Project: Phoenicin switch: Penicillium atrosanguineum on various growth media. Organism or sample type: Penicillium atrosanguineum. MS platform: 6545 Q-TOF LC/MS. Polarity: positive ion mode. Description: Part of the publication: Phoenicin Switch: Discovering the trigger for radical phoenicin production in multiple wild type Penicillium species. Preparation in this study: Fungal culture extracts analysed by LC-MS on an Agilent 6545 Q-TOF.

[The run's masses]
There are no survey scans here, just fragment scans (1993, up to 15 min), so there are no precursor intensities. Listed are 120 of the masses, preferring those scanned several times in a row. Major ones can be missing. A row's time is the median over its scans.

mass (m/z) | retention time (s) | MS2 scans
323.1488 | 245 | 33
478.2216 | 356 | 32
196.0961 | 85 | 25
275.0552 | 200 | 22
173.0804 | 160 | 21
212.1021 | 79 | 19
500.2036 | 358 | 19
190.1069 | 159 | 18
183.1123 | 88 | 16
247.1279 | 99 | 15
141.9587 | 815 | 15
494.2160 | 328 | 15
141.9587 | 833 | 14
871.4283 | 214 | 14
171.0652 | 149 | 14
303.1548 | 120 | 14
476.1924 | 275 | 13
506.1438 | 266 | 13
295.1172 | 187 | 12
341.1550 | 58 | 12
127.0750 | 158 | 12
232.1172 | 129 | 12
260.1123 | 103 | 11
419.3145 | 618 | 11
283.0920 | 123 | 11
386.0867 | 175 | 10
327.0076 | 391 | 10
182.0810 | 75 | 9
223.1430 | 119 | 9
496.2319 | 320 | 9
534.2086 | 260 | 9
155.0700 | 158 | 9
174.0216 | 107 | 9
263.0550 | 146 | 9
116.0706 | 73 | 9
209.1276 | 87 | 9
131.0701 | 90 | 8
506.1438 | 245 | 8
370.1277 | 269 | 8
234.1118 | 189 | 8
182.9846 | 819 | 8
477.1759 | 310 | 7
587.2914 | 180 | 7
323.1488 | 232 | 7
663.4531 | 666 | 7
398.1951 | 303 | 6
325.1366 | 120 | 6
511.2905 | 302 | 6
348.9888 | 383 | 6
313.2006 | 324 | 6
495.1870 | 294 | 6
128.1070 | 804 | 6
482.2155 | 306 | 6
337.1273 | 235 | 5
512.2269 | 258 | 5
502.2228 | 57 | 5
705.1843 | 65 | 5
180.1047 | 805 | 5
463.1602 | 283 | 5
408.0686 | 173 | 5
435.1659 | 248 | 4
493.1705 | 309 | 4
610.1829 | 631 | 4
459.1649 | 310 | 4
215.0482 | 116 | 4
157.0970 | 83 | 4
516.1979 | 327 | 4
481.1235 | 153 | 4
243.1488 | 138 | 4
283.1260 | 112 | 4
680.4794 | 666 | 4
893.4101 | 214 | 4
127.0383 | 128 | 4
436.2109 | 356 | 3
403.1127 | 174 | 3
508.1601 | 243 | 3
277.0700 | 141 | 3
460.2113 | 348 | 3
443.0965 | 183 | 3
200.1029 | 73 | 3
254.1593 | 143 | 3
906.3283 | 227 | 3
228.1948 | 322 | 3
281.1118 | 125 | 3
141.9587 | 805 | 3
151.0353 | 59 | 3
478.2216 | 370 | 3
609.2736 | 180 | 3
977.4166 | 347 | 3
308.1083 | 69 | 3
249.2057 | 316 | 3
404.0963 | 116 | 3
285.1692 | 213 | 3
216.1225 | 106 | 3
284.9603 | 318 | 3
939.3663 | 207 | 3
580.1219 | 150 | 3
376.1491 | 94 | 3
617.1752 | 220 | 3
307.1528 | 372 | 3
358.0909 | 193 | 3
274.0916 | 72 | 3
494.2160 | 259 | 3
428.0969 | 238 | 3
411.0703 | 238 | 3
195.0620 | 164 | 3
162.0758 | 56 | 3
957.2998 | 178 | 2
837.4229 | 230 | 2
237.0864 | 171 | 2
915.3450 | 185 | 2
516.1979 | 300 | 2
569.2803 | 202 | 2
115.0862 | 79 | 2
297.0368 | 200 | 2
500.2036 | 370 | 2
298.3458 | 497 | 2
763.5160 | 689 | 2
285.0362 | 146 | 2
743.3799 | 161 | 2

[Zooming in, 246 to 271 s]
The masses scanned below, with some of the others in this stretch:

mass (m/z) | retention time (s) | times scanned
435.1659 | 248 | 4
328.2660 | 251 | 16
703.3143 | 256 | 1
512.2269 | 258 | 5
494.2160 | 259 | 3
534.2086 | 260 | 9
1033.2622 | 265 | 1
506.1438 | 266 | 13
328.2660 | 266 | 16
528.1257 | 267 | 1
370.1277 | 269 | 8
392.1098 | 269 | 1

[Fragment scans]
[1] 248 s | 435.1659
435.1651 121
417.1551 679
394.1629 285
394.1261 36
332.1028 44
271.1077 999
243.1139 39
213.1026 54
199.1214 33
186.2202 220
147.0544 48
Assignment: Tentative: Tryptoquivaline Q (C23H22N4O5, [M+H]+), CC1(C)NC2N(C1=O)c1ccccc1C2(O)CC(C(=O)O)n1cnc2ccccc2c1=O, or a close isomer. (Organoheterocyclic compounds > Diazanaphthalenes).
Assigned peaks: 435.1651: precursor; 417.1551: C23H21N4O4+ loss of H2O; 332.1028: C19H14N3O3+; 271.1077: C15H15N2O3+; 213.1026: C13H13N2O+; 147.0544: C8H7N2O+

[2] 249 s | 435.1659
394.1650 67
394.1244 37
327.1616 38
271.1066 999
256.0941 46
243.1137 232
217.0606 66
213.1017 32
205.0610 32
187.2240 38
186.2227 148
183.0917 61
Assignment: C23H22N4O5, [M+H]+: Tryptoquivaline Q or an isomer (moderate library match). CC1(C)NC2N(C1=O)c1ccccc1C2(O)CC(C(=O)O)n1cnc2ccccc2c1=O. Compound class: Organoheterocyclic compounds / Diazanaphthalenes.
Assigned peaks: 327.1616: C21H19N4+; 271.1066: C15H15N2O3+; 243.1137: C14H15N2O2+; 217.0606: C11H9N2O3+; 213.1017: C13H13N2O+; 205.0610: C10H9N2O3+

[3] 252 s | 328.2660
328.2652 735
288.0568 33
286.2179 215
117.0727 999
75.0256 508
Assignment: Precursor loses C3H6 to 286.2179. Ranked ion formulas (unconfirmed): C19H38NOS+ 0.31.

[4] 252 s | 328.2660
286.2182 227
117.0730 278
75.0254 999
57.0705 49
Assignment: Precursor loses C3H6 to 286.2182. Ranked ion formulas (unconfirmed): C19H38NOS+ 0.36.

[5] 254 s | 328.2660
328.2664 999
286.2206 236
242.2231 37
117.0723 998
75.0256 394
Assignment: Precursor loses C3H6 to 286.2206. Ranked ion formulas (unconfirmed): C19H38NOS+ 0.22.

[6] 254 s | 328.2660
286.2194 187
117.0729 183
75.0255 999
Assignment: Precursor loses C3H6 to 286.2194. Ranked ion formulas (unconfirmed): C19H38NOS+ 0.27.

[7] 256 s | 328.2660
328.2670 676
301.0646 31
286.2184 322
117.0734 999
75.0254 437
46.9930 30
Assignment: Precursor loses C3H6 to 286.2184. Ranked ion formulas (unconfirmed): C19H38NOS+ 0.32.

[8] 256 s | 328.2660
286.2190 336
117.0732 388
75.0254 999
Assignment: Precursor loses C3H6 to 286.2190. Ranked ion formulas (unconfirmed): C19H38NOS+ 0.32.

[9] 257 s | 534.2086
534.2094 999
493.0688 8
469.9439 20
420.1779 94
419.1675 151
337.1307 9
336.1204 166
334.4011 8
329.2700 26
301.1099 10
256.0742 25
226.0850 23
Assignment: Likely formula C28H33NO8 ([M+Na]+, ion C28H33NNaO8+). Confidence 0.73.
Assigned peaks: 534.2094: precursor; 226.0850: C14H12NO2+

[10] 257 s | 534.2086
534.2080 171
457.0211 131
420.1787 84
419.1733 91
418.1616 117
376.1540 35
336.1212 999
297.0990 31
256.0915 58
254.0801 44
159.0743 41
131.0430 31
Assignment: Likely formula C28H33NO8 ([M+Na]+, ion C28H33NNaO8+). A better scan would help confirm this. Confidence 0.71.
Assigned peaks: 534.2080: precursor; 254.0801: C15H12NO3+

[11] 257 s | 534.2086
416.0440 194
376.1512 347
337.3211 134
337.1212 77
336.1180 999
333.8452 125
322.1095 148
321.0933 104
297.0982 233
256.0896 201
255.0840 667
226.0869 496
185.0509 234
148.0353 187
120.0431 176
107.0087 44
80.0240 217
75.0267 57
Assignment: Likely formula C28H33NO8 ([M+Na]+, ion C28H33NNaO8+). A better scan would help confirm this. Confidence 0.71.
Assigned peaks: 336.1180: C18H19NNaO4+; 321.0933: C14H18NaO7+; 226.0869: C14H12NO2+; 120.0431: C7H6NO+

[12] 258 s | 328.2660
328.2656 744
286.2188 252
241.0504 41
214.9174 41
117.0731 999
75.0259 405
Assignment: Precursor loses C3H6 to 286.2188. Ranked ion formulas (unconfirmed): C19H38NOS+ 0.33.

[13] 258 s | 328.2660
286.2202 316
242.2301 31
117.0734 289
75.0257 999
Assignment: Precursor loses C3H6 to 286.2202. Ranked ion formulas (unconfirmed): C19H38NOS+ 0.34.

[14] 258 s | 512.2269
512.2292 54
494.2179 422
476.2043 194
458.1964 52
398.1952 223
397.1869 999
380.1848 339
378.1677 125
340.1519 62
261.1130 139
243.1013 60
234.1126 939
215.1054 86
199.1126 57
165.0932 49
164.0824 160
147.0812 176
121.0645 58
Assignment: Comes out with scan 9, and the two masses fit one molecule, C28H33NO8, as [M+Na]+ there and [M+H]+ here. The ion is then C28H34NO8+.
Candidates for C28H33NO8 [M+H]+, with the chance of each: 0.17 Sorbicillamine B, CC=CC=CC(O)=C1C(O)=C(C)C(=O)C2(C)OC3(O)C(C)(O)C4=NC(C=CC)CC(=O)C4=C(O)C3(C)C12; 0.04 CC=CC=CC(=O)C1=C(N)C(C)(O)C2(O)OC3(C)C(=O)C(C)=C(O)C(=C(O)C=CC=CC)C3C2(C)C1=O; 0.79 something else
Assigned peaks: 512.2292: precursor; 494.2179: C28H32NO7+ loss of H2O; 476.2043: C28H30NO6+ loss of 2 H2O; 458.1964: C28H28NO5+ loss of 3 H2O; 398.1952: C23H28NO5+; 380.1848: C23H26NO4+; 378.1677: C23H24NO4+; 340.1519: C20H22NO4+; 261.1130: C15H17O4+; 243.1013: C15H15O3+; 234.1126: C13H16NO3+; 215.1054: C14H15O2+; 164.0824: C10H12O2+•; 121.0645: C8H9O+

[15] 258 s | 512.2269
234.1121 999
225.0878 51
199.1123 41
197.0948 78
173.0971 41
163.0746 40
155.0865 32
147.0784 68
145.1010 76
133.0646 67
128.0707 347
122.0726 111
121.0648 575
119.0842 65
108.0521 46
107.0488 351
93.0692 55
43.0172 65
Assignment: Elutes with scan 9, and together they fit one molecule, C28H33NO8, as [M+Na]+ there and [M+H]+ here. The ion is then C28H34NO8+.
Assigned peaks: 234.1121: C13H16NO3+; 199.1123: C14H15O+; 197.0948: C14H13O+; 145.1010: C11H13+; 133.0646: C9H9O+; 128.0707: C6H10NO2+; 122.0726: C8H10O+•; 121.0648: C8H9O+; 119.0842: C9H11+; 107.0488: C7H7O+; 93.0692: C7H9+; 43.0172: C2H3O+

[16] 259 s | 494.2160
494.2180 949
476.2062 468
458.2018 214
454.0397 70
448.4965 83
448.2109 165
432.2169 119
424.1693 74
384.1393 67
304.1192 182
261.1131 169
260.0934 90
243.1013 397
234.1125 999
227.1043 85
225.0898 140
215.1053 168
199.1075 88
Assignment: Ion formula probably C28H32NO7+. A better scan would help confirm this. Confidence 0.79.
Candidates for C28H31NO7 [M+H]+, with the chance of each: 0.07 CCOC(=O)C1=C(C)NC2=C(C(=O)CCC2)C1c1cc(C(C)(C)C)c2oc(=O)c(C(=O)OC)cc2c1; 0.06 CCOC(=O)C1=C(C)NC2=C(C(=O)CCC2)C1c1cc(C(C)CC)c2oc(=O)c(C(=O)OC)cc2c1; 0.87 something else
Assigned peaks: 494.2180: precursor; 476.2062: C28H30NO6+ loss of H2O; 448.2109: C27H30NO5+ loss of CH2O2; 432.2169: C27H30NO4+ loss of CH2O3; 261.1131: C15H17O4+; 243.1013: C15H15O3+; 234.1125: C13H16NO3+; 225.0898: C15H13O2+; 215.1053: C14H15O2+

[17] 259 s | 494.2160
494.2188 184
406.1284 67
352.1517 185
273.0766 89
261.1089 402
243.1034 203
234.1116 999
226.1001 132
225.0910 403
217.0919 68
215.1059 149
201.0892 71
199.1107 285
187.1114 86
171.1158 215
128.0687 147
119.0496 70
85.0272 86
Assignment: Ion formula probably C28H32NO7+. Confidence 0.55.
Candidates for C28H31NO7 [M+H]+, with the chance of each: 0.07 CCOC(=O)C1=C(C)NC2=C(C(=O)CCC2)C1c1cc(C(C)(C)C)c2oc(=O)c(C(=O)OC)cc2c1; 0.06 CCOC(=O)C1=C(C)NC2=C(C(=O)CCC2)C1c1cc(C(C)CC)c2oc(=O)c(C(=O)OC)cc2c1; 0.05 CCOC(CCC=CC(=O)O)C(OC(=O)Nc1cccc2ccccc12)c1ccccc1OCCO; 0.82 something else
Assigned peaks: 494.2188: precursor; 406.1284: C23H20NO6+ loss of C5H12O; 352.1517: C21H22NO4+; 273.0766: C15H13O5+; 243.1034: C18H13N+•; 234.1116: C13H16NO3+; 225.0910: C15H13O2+; 215.1059: C14H15O2+; 201.0892: C13H13O2+; 199.1107: C14H15O+; 187.1114: C13H15O+; 171.1158: C13H15+; 119.0496: C8H7O+; 85.0272: C4H5O2+

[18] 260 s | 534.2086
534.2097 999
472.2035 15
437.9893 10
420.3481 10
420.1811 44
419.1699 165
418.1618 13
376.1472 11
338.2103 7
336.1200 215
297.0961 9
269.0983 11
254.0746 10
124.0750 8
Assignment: Likely formula C28H33NO8 ([M+Na]+, ion C28H33NNaO8+). Confidence 0.75.
Assigned peaks: 534.2097: precursor; 420.1811: C25H26NO5+; 419.1699: C22H27O8+; 297.0961: C14H17O7+; 269.0983: C11H18NaO6+

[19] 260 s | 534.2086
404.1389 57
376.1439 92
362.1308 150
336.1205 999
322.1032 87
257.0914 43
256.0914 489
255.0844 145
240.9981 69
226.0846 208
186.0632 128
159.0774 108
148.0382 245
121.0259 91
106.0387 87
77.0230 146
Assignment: Likely formula C28H33NO8 ([M+Na]+, ion C28H33NNaO8+). A better scan would help confirm this. Confidence 0.71.
Assigned peaks: 322.1032: C17H17NNaO4+; 240.9981: C9H5O8+; 159.0774: C9H12NaO+; 148.0382: C8H6NO2+; 121.0259: C5H6NaO2+; 77.0230: C2H5O3+

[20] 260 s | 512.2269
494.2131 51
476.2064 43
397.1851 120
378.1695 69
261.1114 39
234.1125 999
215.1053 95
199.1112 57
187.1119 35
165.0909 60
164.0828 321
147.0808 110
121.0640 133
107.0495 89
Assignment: Elutes with scan 9, and the two masses fit one molecule, C28H33NO8, as [M+Na]+ there and [M+H]+ here. That would make the ion C28H34NO8+.
Assigned peaks: 494.2131: C28H32NO7+ loss of H2O; 476.2064: C28H30NO6+ loss of 2 H2O; 397.1851: C20H29O8+; 378.1695: C23H24NO4+; 234.1125: C13H16NO3+; 215.1053: C14H15O2+; 199.1112: C14H15O+; 165.0909: C10H13O2+; 164.0828: C10H12O2+•; 147.0808: C10H11O+; 121.0640: C8H9O+; 107.0495: C7H7O+

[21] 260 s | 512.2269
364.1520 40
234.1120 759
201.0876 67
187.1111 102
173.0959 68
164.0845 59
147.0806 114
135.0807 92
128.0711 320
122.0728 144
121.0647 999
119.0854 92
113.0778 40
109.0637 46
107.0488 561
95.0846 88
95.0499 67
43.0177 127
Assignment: Comes out with scan 9, and together they fit one molecule, C28H33NO8, as [M+Na]+ there and [M+H]+ here. That would make the ion C28H34NO8+.
Assigned peaks: 364.1520: C22H22NO4+; 234.1120: C13H16NO3+; 187.1111: C13H15O+; 173.0959: C12H13O+; 147.0806: C10H11O+; 135.0807: C9H11O+; 128.0711: C6H10NO2+; 122.0728: C8H10O+•; 121.0647: C8H9O+; 119.0854: C9H11+; 109.0637: C7H9O+; 107.0488: C7H7O+; 95.0846: C7H11+; 95.0499: C6H7O+; 43.0177: C2H3O+

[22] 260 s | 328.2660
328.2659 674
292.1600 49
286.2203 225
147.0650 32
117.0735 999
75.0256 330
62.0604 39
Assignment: Precursor loses C3H6 to 286.2203. Ranked ion formulas (unconfirmed): C19H38NOS+ 0.32.

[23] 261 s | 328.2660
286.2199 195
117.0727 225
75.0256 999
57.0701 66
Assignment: Precursor loses C3H6 to 286.2199. Ranked ion formulas (unconfirmed): C19H38NOS+ 0.50. Top candidate: [M+H]+ of C19H37NOS. Assuming C19H38NOS+: peaks explained: 286.2199 C16H32NOS+, 117.0727 C6H13S+, 75.0256 C3H7S+, 57.0701 C4H9+.

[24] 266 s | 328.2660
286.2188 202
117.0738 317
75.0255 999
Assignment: Precursor loses C3H6 to 286.2188. Ranked ion formulas (unconfirmed): C19H38NOS+ 0.33.

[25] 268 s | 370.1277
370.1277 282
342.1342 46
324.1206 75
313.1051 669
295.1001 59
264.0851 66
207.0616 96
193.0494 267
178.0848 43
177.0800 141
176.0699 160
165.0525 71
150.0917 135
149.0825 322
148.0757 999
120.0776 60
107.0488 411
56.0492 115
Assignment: Composition C20H20NO6+; not identified further. Confidence 0.97.
Assigned peaks: 370.1277: precursor; 342.1342: C19H20NO5+ loss of CO; 324.1206: C19H18NO4+ loss of CH2O2; 313.1051: C18H17O5+ loss of C2H3NO; 264.0851: C13H14NO5+; 193.0494: C10H9O4+; 176.0699: C10H10NO2+; 150.0917: C9H12NO+; 149.0825: C9H11NO+•; 148.0757: C9H10NO+; 107.0488: C7H7O+; 56.0492: C3H6N+

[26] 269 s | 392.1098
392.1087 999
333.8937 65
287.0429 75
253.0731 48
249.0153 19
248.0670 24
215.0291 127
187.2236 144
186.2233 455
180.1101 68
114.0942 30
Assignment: Composition C20H19NNaO6+; not identified further. This ion alone may not settle the call.

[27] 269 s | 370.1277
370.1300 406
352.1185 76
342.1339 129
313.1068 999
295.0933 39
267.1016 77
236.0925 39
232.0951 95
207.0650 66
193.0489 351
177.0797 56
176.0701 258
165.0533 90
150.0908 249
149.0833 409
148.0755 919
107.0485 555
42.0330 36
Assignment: Composition C20H20NO6+; not identified further. Confidence 0.97.
Assigned peaks: 370.1300: precursor; 352.1185: C20H18NO5+ loss of H2O; 342.1339: C19H20NO5+ loss of CO; 313.1068: C18H17O5+ loss of C2H3NO; 267.1016: C17H15O3+; 232.0951: C13H14NO3+; 207.0650: C11H11O4+; 193.0489: C10H9O4+; 176.0701: C10H10NO2+; 165.0533: C9H9O3+; 150.0908: C9H12NO+; 149.0833: C9H11NO+•; 148.0755: C9H10NO+; 107.0485: C7H7O+

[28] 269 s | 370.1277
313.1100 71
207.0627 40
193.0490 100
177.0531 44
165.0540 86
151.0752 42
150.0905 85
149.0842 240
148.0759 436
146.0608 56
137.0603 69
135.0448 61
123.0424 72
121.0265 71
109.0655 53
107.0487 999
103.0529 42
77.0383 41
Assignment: Likely formula C20H19NO6 ([M+H]+, ion C20H20NO6+). Confidence 0.71.
Assigned peaks: 193.0490: C10H9O4+; 177.0531: C10H9O3+; 165.0540: C9H9O3+; 151.0752: C9H11O2+; 148.0759: C9H10NO+; 137.0603: C8H9O2+; 109.0655: C7H9O+; 107.0487: C7H7O+; 103.0529: C8H7+; 77.0383: C6H5+

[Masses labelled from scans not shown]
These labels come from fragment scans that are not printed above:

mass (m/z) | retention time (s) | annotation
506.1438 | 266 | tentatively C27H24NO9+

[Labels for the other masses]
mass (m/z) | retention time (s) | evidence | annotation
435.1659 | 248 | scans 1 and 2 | tentatively Tryptoquivaline Q or an isomer, C23H22N4O5 [M+H]+
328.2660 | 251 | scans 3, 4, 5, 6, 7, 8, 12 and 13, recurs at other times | unlabelled (perhaps background, or a peak's tail)
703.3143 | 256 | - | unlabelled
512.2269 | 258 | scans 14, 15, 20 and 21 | probably C28H33NO8 [M+H]+
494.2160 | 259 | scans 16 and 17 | tentatively C28H32NO7+
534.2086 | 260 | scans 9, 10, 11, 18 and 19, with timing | probably [M+Na]+ of the molecule that gives 512.2269 (C28H33NO8)
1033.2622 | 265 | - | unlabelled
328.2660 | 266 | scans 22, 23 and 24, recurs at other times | unlabelled (perhaps background, or a peak's tail)
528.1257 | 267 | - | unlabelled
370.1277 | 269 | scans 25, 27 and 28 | probably C20H19NO6 [M+H]+
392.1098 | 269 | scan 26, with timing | probably [M+Na]+ of the molecule that gives 370.1277 (C20H19NO6)

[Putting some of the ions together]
- At 258 s, 2 masses probably come from one molecule, C28H33NO8: 512.2269 [M+H]+ and 534.2086 [M+Na]+.
- At 269 s, 2 masses probably come from one molecule, C20H19NO6: 370.1277 [M+H]+ and 392.1098 [M+Na]+.